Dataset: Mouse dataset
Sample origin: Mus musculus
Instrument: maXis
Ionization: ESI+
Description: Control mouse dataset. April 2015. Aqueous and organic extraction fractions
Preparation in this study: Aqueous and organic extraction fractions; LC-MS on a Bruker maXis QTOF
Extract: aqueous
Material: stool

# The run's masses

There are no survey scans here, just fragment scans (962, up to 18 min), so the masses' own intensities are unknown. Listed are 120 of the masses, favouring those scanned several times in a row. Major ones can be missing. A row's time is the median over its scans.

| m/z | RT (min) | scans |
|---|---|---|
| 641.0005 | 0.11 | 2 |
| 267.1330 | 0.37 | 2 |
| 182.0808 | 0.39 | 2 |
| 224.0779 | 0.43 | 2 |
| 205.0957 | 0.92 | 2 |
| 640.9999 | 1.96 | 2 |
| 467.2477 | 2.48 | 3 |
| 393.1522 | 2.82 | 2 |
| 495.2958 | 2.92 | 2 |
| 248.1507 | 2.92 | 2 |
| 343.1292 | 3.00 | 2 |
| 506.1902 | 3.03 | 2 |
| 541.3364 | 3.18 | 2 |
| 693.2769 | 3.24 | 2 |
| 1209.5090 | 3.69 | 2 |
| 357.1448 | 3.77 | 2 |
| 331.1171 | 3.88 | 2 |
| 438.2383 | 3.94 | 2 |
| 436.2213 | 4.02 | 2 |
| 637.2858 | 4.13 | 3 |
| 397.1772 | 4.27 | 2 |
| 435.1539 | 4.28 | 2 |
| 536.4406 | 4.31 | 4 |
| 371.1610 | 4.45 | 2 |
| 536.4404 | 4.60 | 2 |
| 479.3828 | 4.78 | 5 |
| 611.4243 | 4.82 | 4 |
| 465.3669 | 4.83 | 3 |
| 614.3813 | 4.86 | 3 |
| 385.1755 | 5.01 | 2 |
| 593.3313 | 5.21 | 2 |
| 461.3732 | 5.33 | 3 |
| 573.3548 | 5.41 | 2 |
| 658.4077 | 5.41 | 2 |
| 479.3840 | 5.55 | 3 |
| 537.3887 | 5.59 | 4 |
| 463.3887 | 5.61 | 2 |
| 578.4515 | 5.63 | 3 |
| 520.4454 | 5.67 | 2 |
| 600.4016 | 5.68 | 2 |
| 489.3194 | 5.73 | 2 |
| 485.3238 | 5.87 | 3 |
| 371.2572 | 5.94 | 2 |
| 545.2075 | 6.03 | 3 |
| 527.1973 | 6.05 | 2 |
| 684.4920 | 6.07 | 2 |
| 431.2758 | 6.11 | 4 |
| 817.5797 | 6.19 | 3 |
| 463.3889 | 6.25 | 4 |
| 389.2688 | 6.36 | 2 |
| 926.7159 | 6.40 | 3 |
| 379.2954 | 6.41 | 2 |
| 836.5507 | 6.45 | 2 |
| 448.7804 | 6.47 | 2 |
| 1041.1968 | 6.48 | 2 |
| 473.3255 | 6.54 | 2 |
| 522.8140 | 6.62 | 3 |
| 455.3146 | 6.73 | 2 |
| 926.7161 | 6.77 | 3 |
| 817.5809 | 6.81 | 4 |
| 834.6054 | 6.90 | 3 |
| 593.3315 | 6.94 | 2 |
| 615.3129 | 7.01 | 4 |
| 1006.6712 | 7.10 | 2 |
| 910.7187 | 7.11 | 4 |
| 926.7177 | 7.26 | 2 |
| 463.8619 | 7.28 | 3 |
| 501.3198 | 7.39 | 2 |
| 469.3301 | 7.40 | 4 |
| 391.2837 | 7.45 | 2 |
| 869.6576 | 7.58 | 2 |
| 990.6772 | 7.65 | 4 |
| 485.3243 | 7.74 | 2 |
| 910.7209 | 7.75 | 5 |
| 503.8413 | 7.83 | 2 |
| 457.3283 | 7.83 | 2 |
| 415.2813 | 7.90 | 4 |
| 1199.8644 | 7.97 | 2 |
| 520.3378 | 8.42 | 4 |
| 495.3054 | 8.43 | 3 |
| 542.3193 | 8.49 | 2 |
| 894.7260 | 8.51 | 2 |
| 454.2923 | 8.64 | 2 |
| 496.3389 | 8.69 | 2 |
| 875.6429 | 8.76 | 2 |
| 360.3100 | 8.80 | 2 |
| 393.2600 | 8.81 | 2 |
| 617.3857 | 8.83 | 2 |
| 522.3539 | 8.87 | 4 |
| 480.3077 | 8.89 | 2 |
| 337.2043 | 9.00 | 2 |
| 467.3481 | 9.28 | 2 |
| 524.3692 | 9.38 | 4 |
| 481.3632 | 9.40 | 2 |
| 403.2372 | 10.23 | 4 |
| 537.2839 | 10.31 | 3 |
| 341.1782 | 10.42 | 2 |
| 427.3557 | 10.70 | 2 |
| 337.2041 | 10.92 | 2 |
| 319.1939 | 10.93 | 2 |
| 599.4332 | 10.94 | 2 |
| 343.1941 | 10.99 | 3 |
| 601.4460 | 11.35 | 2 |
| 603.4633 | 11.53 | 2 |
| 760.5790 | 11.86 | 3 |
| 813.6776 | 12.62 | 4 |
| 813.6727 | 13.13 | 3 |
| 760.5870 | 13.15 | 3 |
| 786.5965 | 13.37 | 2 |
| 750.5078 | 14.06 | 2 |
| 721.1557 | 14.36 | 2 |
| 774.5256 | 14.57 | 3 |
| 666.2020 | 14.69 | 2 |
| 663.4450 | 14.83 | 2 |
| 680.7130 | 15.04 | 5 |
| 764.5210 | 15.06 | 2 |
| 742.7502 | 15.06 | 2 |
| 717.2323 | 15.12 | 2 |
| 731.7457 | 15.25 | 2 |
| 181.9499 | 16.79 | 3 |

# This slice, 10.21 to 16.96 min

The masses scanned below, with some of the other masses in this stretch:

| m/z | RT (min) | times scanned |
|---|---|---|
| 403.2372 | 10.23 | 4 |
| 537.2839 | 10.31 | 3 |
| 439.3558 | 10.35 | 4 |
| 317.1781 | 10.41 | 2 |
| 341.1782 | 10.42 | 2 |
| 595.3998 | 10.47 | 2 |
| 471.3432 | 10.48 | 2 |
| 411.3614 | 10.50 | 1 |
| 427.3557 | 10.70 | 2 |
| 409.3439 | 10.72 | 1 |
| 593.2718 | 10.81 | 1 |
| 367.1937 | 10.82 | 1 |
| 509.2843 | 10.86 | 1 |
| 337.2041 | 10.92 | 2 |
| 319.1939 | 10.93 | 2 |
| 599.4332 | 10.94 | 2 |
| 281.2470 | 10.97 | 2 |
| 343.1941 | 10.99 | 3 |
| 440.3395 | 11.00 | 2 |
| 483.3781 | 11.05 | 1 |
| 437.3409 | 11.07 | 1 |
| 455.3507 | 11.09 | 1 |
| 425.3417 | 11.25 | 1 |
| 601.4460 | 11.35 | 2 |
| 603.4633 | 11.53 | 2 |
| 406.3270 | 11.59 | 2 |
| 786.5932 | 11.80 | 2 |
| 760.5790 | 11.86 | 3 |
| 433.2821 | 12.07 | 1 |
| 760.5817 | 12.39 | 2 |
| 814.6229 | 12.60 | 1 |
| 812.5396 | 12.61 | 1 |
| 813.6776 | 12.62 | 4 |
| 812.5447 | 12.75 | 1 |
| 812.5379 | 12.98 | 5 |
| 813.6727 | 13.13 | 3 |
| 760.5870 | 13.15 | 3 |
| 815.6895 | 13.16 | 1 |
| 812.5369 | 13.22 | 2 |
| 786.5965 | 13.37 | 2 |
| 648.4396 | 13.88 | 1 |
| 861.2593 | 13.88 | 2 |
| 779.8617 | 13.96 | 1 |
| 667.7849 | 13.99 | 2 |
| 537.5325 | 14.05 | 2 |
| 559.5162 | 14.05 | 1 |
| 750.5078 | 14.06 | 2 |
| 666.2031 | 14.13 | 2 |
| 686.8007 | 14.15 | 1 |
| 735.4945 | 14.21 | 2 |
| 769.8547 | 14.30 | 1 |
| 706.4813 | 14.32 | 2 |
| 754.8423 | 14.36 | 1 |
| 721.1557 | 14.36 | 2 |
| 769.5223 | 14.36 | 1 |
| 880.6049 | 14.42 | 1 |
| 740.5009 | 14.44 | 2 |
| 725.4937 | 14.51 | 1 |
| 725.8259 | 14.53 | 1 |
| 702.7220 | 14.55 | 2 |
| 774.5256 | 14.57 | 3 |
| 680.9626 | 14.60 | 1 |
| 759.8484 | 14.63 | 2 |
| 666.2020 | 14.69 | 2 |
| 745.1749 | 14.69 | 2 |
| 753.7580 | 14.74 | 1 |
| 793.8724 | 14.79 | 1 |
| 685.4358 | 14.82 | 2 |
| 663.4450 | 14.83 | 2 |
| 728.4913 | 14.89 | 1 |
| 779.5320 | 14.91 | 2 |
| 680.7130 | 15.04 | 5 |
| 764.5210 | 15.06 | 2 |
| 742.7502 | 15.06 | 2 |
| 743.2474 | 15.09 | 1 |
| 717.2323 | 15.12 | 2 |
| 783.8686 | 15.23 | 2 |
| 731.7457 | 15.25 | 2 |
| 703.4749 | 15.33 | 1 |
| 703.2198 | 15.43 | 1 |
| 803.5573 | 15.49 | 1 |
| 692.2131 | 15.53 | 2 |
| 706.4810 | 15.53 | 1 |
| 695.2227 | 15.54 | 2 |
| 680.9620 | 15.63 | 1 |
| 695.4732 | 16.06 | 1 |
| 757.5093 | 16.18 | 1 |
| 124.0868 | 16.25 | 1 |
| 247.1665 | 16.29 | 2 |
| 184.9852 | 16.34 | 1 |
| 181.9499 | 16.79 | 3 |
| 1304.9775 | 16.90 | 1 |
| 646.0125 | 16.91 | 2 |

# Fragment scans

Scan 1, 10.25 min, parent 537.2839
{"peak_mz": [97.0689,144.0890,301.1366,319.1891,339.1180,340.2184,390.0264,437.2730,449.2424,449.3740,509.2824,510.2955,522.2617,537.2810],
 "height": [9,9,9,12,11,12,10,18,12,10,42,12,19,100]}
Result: No confident match or formula.

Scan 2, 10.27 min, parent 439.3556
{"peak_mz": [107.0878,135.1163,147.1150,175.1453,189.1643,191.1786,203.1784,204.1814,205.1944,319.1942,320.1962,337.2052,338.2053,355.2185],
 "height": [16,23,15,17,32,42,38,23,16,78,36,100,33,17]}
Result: The ion is C30H47O2+. Much of the strong signal is not assigned to this ion.

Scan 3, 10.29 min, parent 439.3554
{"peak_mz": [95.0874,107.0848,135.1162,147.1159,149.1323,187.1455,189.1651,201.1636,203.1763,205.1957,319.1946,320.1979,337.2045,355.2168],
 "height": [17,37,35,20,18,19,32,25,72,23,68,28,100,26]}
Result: The ion is C30H47O2+. Much of the strong signal is not assigned to this ion.

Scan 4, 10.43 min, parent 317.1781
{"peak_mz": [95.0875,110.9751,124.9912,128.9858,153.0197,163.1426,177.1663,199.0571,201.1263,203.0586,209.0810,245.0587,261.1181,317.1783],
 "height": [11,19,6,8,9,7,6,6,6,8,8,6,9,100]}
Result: By mass alone: 163.1426 C7H19N2O2+.

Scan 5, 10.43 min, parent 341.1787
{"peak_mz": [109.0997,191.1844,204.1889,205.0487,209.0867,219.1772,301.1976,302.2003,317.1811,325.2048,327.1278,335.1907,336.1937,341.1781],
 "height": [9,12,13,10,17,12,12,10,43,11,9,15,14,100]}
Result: No confident match or formula.

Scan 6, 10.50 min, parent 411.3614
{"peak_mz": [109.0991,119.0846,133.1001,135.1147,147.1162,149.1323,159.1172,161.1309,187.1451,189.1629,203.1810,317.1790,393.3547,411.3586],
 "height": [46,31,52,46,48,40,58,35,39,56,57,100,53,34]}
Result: Ion formula probably C29H47O+.

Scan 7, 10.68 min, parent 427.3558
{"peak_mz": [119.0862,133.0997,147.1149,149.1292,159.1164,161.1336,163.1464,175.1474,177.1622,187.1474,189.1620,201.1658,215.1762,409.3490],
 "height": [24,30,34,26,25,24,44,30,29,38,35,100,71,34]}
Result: The ion is C29H47O2+.

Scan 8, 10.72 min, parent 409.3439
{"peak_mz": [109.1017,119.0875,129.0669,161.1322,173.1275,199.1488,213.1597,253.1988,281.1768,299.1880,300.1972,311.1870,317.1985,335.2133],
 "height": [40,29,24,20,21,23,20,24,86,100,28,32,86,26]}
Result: Ion formula probably C29H45O+. A better scan would help confirm this. Much of the strong signal is not assigned to this ion.

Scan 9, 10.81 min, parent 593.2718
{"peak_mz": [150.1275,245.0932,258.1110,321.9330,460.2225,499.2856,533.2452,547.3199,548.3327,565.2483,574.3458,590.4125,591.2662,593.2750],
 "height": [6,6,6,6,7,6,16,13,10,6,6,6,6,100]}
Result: Ion formula probably C35H37N4O5+. A better scan would help confirm this.

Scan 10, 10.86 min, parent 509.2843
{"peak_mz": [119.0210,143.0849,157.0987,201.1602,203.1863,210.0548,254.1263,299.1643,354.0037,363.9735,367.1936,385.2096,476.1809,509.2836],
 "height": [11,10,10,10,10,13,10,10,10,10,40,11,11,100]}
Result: By mass alone: 143.0849 C11H11+.

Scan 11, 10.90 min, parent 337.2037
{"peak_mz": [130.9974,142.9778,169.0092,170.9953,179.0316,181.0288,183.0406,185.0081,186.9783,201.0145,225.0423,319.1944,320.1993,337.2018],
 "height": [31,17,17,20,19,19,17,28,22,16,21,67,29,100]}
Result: Precursor loses H2O to 319.1944.

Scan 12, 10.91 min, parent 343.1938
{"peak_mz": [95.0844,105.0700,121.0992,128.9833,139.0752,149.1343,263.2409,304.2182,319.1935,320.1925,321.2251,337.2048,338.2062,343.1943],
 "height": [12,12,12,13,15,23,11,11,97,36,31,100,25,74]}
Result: By mass alone: 105.0700 C8H9+.

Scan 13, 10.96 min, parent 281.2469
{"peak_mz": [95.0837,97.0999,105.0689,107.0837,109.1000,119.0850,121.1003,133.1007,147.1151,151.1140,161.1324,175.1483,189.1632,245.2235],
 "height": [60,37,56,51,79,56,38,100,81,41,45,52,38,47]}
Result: C18H33O2+; most likely C18H32O2 as [M+H]+. No structure assigned. Estimated probability 0.80.
Peak assignments: 97.0999: C7H13+; 105.0689: C8H9+; 109.1000: C8H13+; 119.0850: C9H11+; 121.1003: C9H13+; 133.1007: C10H13+; 147.1151: C11H15+; 245.2235: C18H29+ (2 H2O lost)

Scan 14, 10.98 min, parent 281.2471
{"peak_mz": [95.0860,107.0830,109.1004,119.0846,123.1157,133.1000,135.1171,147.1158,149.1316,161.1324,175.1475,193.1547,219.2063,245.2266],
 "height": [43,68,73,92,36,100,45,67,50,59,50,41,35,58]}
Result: The ion is C18H33O2+. Estimated probability 1.00.
Peak assignments: 95.0860: C7H11+; 109.1004: C8H13+; 119.0846: C9H11+; 123.1157: C9H15+; 133.1000: C10H13+; 135.1171: C10H15+; 147.1158: C11H15+; 149.1316: C11H17+; 245.2266: C18H29+ (2 H2O lost)

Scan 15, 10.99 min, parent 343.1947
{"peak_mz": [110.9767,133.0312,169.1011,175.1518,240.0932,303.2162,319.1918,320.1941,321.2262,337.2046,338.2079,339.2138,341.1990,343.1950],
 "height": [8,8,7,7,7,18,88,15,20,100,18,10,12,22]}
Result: By mass alone: 169.1011 C13H13+.

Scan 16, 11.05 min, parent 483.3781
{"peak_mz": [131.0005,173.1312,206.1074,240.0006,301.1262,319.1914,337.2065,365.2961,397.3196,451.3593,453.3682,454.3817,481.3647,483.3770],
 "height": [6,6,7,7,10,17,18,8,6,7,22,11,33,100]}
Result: Precursor loses CH2O to 453.3682.

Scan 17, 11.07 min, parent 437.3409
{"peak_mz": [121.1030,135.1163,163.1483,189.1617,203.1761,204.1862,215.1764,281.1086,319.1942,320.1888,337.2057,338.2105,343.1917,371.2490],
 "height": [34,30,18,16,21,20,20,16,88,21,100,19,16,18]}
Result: Ion formula probably C30H45O2+. Much of the strong signal is not assigned to this ion.

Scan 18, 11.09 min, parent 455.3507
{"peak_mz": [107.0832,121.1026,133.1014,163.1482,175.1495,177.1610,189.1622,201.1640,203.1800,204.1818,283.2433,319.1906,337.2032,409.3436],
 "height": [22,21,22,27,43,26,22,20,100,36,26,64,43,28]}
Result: The ion is C30H47O3+. Much of the strong signal is not assigned to this ion.

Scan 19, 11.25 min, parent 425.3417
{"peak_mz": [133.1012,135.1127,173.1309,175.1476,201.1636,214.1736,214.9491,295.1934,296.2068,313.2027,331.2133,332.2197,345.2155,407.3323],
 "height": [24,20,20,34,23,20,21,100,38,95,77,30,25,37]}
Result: Ion formula probably C29H45O2+. Much of the strong signal is not assigned to this ion.

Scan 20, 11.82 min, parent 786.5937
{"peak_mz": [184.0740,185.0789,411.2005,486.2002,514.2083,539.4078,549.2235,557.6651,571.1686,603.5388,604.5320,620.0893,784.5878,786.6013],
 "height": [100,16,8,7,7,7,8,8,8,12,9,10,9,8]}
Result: Ion formula probably C44H85NO8P+. Estimated probability 0.88.

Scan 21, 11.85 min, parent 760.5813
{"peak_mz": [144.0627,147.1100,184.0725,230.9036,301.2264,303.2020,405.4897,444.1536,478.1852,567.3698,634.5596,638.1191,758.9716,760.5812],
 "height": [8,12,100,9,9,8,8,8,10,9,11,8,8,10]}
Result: Fragments are those of a phosphatidylcholine. Mass fits PC 34:1, C42H82NO8P, as [M+H]+.
Peak assignments: 184.0725: C5H15NO4P+; 760.5812: precursor

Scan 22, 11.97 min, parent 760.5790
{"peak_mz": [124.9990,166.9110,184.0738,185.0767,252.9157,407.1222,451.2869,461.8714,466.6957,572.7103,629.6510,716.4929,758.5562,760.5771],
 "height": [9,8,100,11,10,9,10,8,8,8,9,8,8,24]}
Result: [M+H]+ of PC 34:1, C42H82NO8P (rule-based lipid annotation). Sum composition; the individual chains are not resolved.
Peak assignments: 124.9990: C2H6O4P+; 760.5771: precursor

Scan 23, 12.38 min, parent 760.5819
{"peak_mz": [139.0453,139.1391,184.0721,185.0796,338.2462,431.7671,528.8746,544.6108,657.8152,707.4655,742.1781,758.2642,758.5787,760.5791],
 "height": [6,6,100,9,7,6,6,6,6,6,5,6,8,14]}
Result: PC 34:1, C42H82NO8P, [M+H]+; phosphatidylcholine by its class-specific fragments.
Peak assignments: 184.0721: C5H15NO4P+; 185.0796: C9H13O4+; 760.5791: precursor

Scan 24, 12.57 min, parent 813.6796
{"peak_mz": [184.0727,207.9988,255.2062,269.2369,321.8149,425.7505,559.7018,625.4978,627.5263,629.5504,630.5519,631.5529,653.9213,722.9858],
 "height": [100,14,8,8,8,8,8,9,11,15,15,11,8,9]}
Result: Level 3: SM 42:2;O2 | C47H93N2O6P | [M+H]+. Sum composition; the individual chains are not resolved.
Peak assignments: 184.0727: C5H15NO4P+; 207.9988: C5H7NO6P+; 255.2062: C14H27N2O2+; 631.5529: C36H76N2O4P+

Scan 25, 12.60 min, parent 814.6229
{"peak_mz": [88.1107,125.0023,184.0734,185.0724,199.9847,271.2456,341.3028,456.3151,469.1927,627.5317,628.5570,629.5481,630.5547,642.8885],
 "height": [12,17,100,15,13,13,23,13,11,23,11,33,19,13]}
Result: By mass alone: 88.1107 C5H14N+.

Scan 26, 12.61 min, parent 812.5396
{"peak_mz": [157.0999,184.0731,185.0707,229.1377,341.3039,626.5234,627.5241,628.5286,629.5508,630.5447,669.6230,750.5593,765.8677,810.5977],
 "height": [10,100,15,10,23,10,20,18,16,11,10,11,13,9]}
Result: Tentatively the lipid PS 38:4 (C44H78NO10P, [M+H]+). Estimated probability 0.64.
Peak assignments: 157.0999: C12H13+; 184.0731: C5H15NO4P+; 341.3039: C21H41O3+; 626.5234: C37H73NO4P+; 628.5286: C40H70NO4+; 629.5508: C41H73O4+; 630.5447: C40H72NO4+

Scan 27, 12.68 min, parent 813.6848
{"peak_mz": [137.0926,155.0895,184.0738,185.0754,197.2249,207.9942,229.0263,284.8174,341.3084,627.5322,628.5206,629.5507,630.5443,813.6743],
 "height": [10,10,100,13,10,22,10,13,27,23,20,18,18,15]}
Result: Ion formula probably C47H94N2O6P+. A better scan would help confirm this. Estimated probability 0.68.
Peak assignments: 137.0926: C4H13N2O3+; 197.2249: C14H29+; 813.6743: precursor

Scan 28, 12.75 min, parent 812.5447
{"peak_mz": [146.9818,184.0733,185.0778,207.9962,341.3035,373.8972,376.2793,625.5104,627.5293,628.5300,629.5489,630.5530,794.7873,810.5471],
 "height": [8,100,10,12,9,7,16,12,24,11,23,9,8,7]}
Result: C44H79NO10P+; most likely C44H78NO10P as [M+H]+. No structure assigned. Estimated probability 0.83. Likely class: Glycerophospholipids.
Peak assignments: 184.0733: C5H15NO4P+; 341.3035: C21H41O3+; 627.5293: C41H71O4+; 629.5489: C41H73O4+

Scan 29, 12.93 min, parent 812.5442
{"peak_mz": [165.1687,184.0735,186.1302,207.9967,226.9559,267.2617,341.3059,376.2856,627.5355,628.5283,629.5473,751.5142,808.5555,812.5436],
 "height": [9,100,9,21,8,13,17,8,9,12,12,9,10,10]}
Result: Probably PS 38:4, C44H78NO10P, as [M+H]+. Estimated probability 0.74.
Peak assignments: 226.9559: C4H4O9P+; 376.2856: C23H38NO3+; 627.5355: C41H71O4+; 628.5283: C40H70NO4+; 629.5473: C41H73O4+; 812.5436: precursor

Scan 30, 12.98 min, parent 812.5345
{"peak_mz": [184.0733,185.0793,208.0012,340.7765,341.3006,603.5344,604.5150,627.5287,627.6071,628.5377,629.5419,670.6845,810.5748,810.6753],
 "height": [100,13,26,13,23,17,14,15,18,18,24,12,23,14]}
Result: Probably PS 38:4, C44H78NO10P, as [M+H]+. A better scan would help confirm this. Estimated probability 0.73.
Peak assignments: 184.0733: C5H15NO4P+; 603.5344: C39H71O4+; 627.6071: C43H79O2+; 628.5377: C37H75NO4P+

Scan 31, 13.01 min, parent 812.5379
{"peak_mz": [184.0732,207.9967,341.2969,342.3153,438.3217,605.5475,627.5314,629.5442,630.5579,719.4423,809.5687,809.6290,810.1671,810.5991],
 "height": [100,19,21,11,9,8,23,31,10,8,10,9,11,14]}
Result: Probably PS 38:4, C44H78NO10P, as [M+H]+. Estimated probability 0.80.
Peak assignments: 184.0732: C5H15NO4P+; 342.3153: C24H40N+; 438.3217: C25H44NO5+; 605.5475: C39H73O4+; 627.5314: C41H71O4+

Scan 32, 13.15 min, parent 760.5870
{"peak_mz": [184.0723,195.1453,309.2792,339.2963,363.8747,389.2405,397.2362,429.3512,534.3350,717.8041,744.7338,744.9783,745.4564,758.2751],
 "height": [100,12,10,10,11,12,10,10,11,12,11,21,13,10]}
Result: [M+H]+ of PC 34:1, C42H82NO8P (rule-based lipid annotation). Only the total of carbons and double bonds is known.
Peak assignments: 184.0723: C5H15NO4P+; 309.2792: C20H37O2+

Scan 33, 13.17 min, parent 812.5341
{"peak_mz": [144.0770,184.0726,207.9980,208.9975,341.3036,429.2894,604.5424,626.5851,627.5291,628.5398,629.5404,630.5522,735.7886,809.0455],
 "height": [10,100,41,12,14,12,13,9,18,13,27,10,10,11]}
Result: Ion formula probably C44H79NO10P+. A better scan would help confirm this. Estimated probability 0.89.
Peak assignments: 184.0726: C5H15NO4P+; 207.9980: C5H7NO6P+; 208.9975: C9H6O4P+; 341.3036: C21H41O3+; 626.5851: C42H76NO2+; 627.5291: C41H71O4+; 628.5398: C37H75NO4P+

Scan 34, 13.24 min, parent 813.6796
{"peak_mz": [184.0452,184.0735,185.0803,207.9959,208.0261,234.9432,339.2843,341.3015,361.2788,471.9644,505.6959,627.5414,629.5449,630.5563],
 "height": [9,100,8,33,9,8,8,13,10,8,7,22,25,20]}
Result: Fragments are those of a sphingomyelin. Mass fits SM 42:2;O2, C47H93N2O6P, as [M+H]+.
Peak assignments: 341.3015: C21H41O3+; 627.5414: C38H76O4P+; 630.5563: C37H77NO4P+

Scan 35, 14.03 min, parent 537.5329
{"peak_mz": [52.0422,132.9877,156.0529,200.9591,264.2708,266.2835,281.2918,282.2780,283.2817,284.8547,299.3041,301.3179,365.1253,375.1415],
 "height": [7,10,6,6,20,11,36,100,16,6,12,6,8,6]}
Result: Ion formula probably C34H69N2O2+. Estimated probability 0.62.
Structure candidates for C34H68N2O2 [M+H]+, most likely first: 0.32 N-[2-(hexadecanoylamino)ethyl]hexadecanamide, CCCCCCCCCCCCCCCC(=O)NCCNC(=O)CCCCCCCCCCCCCCC; 0.68 not listed
Peak assignments: 266.2835: C18H36N+; 281.2918: C18H37N2+; 282.2780: C18H36NO+; 299.3041: C18H39N2O+; 301.3179: C18H41N2O+

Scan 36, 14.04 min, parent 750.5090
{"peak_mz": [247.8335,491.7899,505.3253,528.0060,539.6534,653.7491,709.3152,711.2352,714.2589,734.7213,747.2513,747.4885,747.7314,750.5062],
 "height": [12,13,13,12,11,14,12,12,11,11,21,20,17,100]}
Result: Ion formula probably C42H73NO8P+. A better scan would help confirm this.

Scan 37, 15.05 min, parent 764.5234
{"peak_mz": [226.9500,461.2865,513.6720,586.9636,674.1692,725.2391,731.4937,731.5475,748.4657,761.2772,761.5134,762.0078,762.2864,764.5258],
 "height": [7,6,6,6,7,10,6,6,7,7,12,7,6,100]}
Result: Ion formula probably C43H75NO8P+. A better scan would help confirm this.

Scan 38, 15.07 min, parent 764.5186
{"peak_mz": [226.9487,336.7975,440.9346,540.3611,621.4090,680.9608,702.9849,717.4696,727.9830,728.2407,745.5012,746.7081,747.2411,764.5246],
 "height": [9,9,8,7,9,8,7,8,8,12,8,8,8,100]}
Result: Ion formula probably C43H75NO8P+. A better scan would help confirm this.

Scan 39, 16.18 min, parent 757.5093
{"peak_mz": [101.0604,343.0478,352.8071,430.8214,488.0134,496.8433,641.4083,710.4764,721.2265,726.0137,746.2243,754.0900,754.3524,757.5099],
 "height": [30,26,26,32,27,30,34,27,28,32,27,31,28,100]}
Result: Ion formula probably C43H75NaO7P+. Another ion of the same compound would help confirm this.

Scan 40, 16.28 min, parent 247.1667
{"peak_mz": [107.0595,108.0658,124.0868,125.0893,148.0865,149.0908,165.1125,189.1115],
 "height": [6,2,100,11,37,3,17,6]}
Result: Ion formula probably C12H19N6+. Estimated probability 0.74.
Peak assignments: 107.0595: C6H7N2+; 124.0868: C6H10N3+; 148.0865: C8H10N3+ (C4H9N3 lost); 165.1125: C8H13N4+ (C4H6N2 lost); 189.1115: C10H13N4+ (C2H6N2 lost)

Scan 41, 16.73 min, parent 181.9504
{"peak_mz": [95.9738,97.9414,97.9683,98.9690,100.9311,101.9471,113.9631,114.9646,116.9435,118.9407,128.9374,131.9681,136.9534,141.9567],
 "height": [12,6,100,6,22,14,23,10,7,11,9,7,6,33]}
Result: Likely inorganic or metal-containing ion. Estimated probability 0.80.

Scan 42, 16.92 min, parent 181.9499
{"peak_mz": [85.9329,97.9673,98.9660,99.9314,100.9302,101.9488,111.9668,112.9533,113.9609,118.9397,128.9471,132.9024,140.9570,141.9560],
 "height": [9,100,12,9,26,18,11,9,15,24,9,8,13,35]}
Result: Likely inorganic or metal-containing ion. A better scan would help confirm this. Estimated probability 0.78.

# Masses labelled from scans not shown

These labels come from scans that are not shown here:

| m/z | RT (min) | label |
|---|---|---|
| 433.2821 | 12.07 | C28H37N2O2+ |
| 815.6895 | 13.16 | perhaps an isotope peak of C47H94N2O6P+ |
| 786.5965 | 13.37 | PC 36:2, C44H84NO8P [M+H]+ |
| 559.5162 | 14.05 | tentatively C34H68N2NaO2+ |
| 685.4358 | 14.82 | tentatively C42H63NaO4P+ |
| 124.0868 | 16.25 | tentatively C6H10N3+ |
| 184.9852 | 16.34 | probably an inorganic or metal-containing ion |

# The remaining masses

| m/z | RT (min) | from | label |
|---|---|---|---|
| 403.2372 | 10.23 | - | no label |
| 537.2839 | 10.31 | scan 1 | no label |
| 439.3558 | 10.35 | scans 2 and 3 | probably C30H47O2+ (the spectrum may be mixed) |
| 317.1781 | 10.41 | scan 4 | no label |
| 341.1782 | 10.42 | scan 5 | no label |
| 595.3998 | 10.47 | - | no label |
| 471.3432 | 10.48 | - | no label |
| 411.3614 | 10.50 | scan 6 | tentatively C29H47O+ |
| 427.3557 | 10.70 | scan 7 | probably C29H47O2+ |
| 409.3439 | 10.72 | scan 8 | tentatively C29H45O+ (the spectrum may be mixed) |
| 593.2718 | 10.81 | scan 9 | tentatively C35H37N4O5+ |
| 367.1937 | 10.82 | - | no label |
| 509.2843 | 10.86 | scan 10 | no label |
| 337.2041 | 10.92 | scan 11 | no label |
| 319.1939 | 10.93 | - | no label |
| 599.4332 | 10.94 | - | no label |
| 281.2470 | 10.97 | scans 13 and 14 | probably C18H32O2 [M+H]+ |
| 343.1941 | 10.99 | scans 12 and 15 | no label |
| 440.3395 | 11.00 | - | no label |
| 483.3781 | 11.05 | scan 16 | no label |
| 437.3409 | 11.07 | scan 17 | tentatively C30H45O2+ (the spectrum may be mixed) |
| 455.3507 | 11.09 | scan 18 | probably C30H47O3+ (the spectrum may be mixed) |
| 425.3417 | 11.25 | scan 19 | tentatively C29H45O2+ (the spectrum may be mixed) |
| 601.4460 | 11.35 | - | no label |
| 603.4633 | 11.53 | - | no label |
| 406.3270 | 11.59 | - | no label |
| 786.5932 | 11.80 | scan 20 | tentatively C44H85NO8P+ |
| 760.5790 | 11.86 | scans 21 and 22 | PC 34:1, C42H82NO8P [M+H]+ |
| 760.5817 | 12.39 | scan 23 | PC 34:1, C42H82NO8P [M+H]+ |
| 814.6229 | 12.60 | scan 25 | no label |
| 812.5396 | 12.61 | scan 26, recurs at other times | tentatively PS 38:4, C44H78NO10P [M+H]+ (perhaps background, or a peak's tail) |
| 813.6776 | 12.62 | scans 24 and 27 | SM 42:2;O2, C47H93N2O6P [M+H]+ |
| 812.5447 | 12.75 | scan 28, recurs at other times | probably C44H78NO10P [M+H]+ (perhaps background, or a peak's tail) |
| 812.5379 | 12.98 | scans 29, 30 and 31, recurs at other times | likely PS 38:4, C44H78NO10P [M+H]+ (perhaps background, or a peak's tail) |
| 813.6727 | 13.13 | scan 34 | SM 42:2;O2, C47H93N2O6P [M+H]+ |
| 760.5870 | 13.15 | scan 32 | PC 34:1, C42H82NO8P [M+H]+ |
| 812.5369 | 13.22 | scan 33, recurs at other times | tentatively C44H79NO10P+ (perhaps background, or a peak's tail) |
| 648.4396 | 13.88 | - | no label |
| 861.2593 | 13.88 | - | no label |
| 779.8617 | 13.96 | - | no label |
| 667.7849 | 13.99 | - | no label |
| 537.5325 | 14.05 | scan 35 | tentatively C34H69N2O2+ |
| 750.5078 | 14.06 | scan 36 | tentatively C42H73NO8P+ |
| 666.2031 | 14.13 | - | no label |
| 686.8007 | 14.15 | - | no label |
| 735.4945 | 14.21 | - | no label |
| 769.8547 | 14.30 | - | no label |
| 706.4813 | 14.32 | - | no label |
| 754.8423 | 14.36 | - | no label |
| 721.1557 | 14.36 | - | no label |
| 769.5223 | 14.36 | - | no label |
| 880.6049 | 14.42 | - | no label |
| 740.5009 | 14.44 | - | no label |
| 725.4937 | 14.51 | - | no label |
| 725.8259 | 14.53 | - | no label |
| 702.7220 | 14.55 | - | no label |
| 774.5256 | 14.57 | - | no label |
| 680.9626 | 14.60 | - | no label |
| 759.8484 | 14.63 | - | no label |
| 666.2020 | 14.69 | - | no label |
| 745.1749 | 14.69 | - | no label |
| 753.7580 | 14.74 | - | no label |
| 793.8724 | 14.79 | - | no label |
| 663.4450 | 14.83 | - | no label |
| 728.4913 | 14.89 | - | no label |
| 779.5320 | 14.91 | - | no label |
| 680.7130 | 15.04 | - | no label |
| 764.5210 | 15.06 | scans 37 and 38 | tentatively C43H75NO8P+ |
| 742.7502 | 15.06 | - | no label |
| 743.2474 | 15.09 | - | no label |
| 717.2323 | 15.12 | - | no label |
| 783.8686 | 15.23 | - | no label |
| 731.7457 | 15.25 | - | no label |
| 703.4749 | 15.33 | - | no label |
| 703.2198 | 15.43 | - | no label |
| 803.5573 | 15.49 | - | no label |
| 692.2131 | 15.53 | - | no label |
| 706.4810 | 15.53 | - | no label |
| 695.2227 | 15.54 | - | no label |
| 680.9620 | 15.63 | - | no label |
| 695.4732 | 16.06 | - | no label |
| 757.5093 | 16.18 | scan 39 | tentatively C43H75NaO7P+ |
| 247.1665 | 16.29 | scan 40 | tentatively C12H19N6+ |
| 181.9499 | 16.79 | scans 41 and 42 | probably an inorganic or metal-containing ion |
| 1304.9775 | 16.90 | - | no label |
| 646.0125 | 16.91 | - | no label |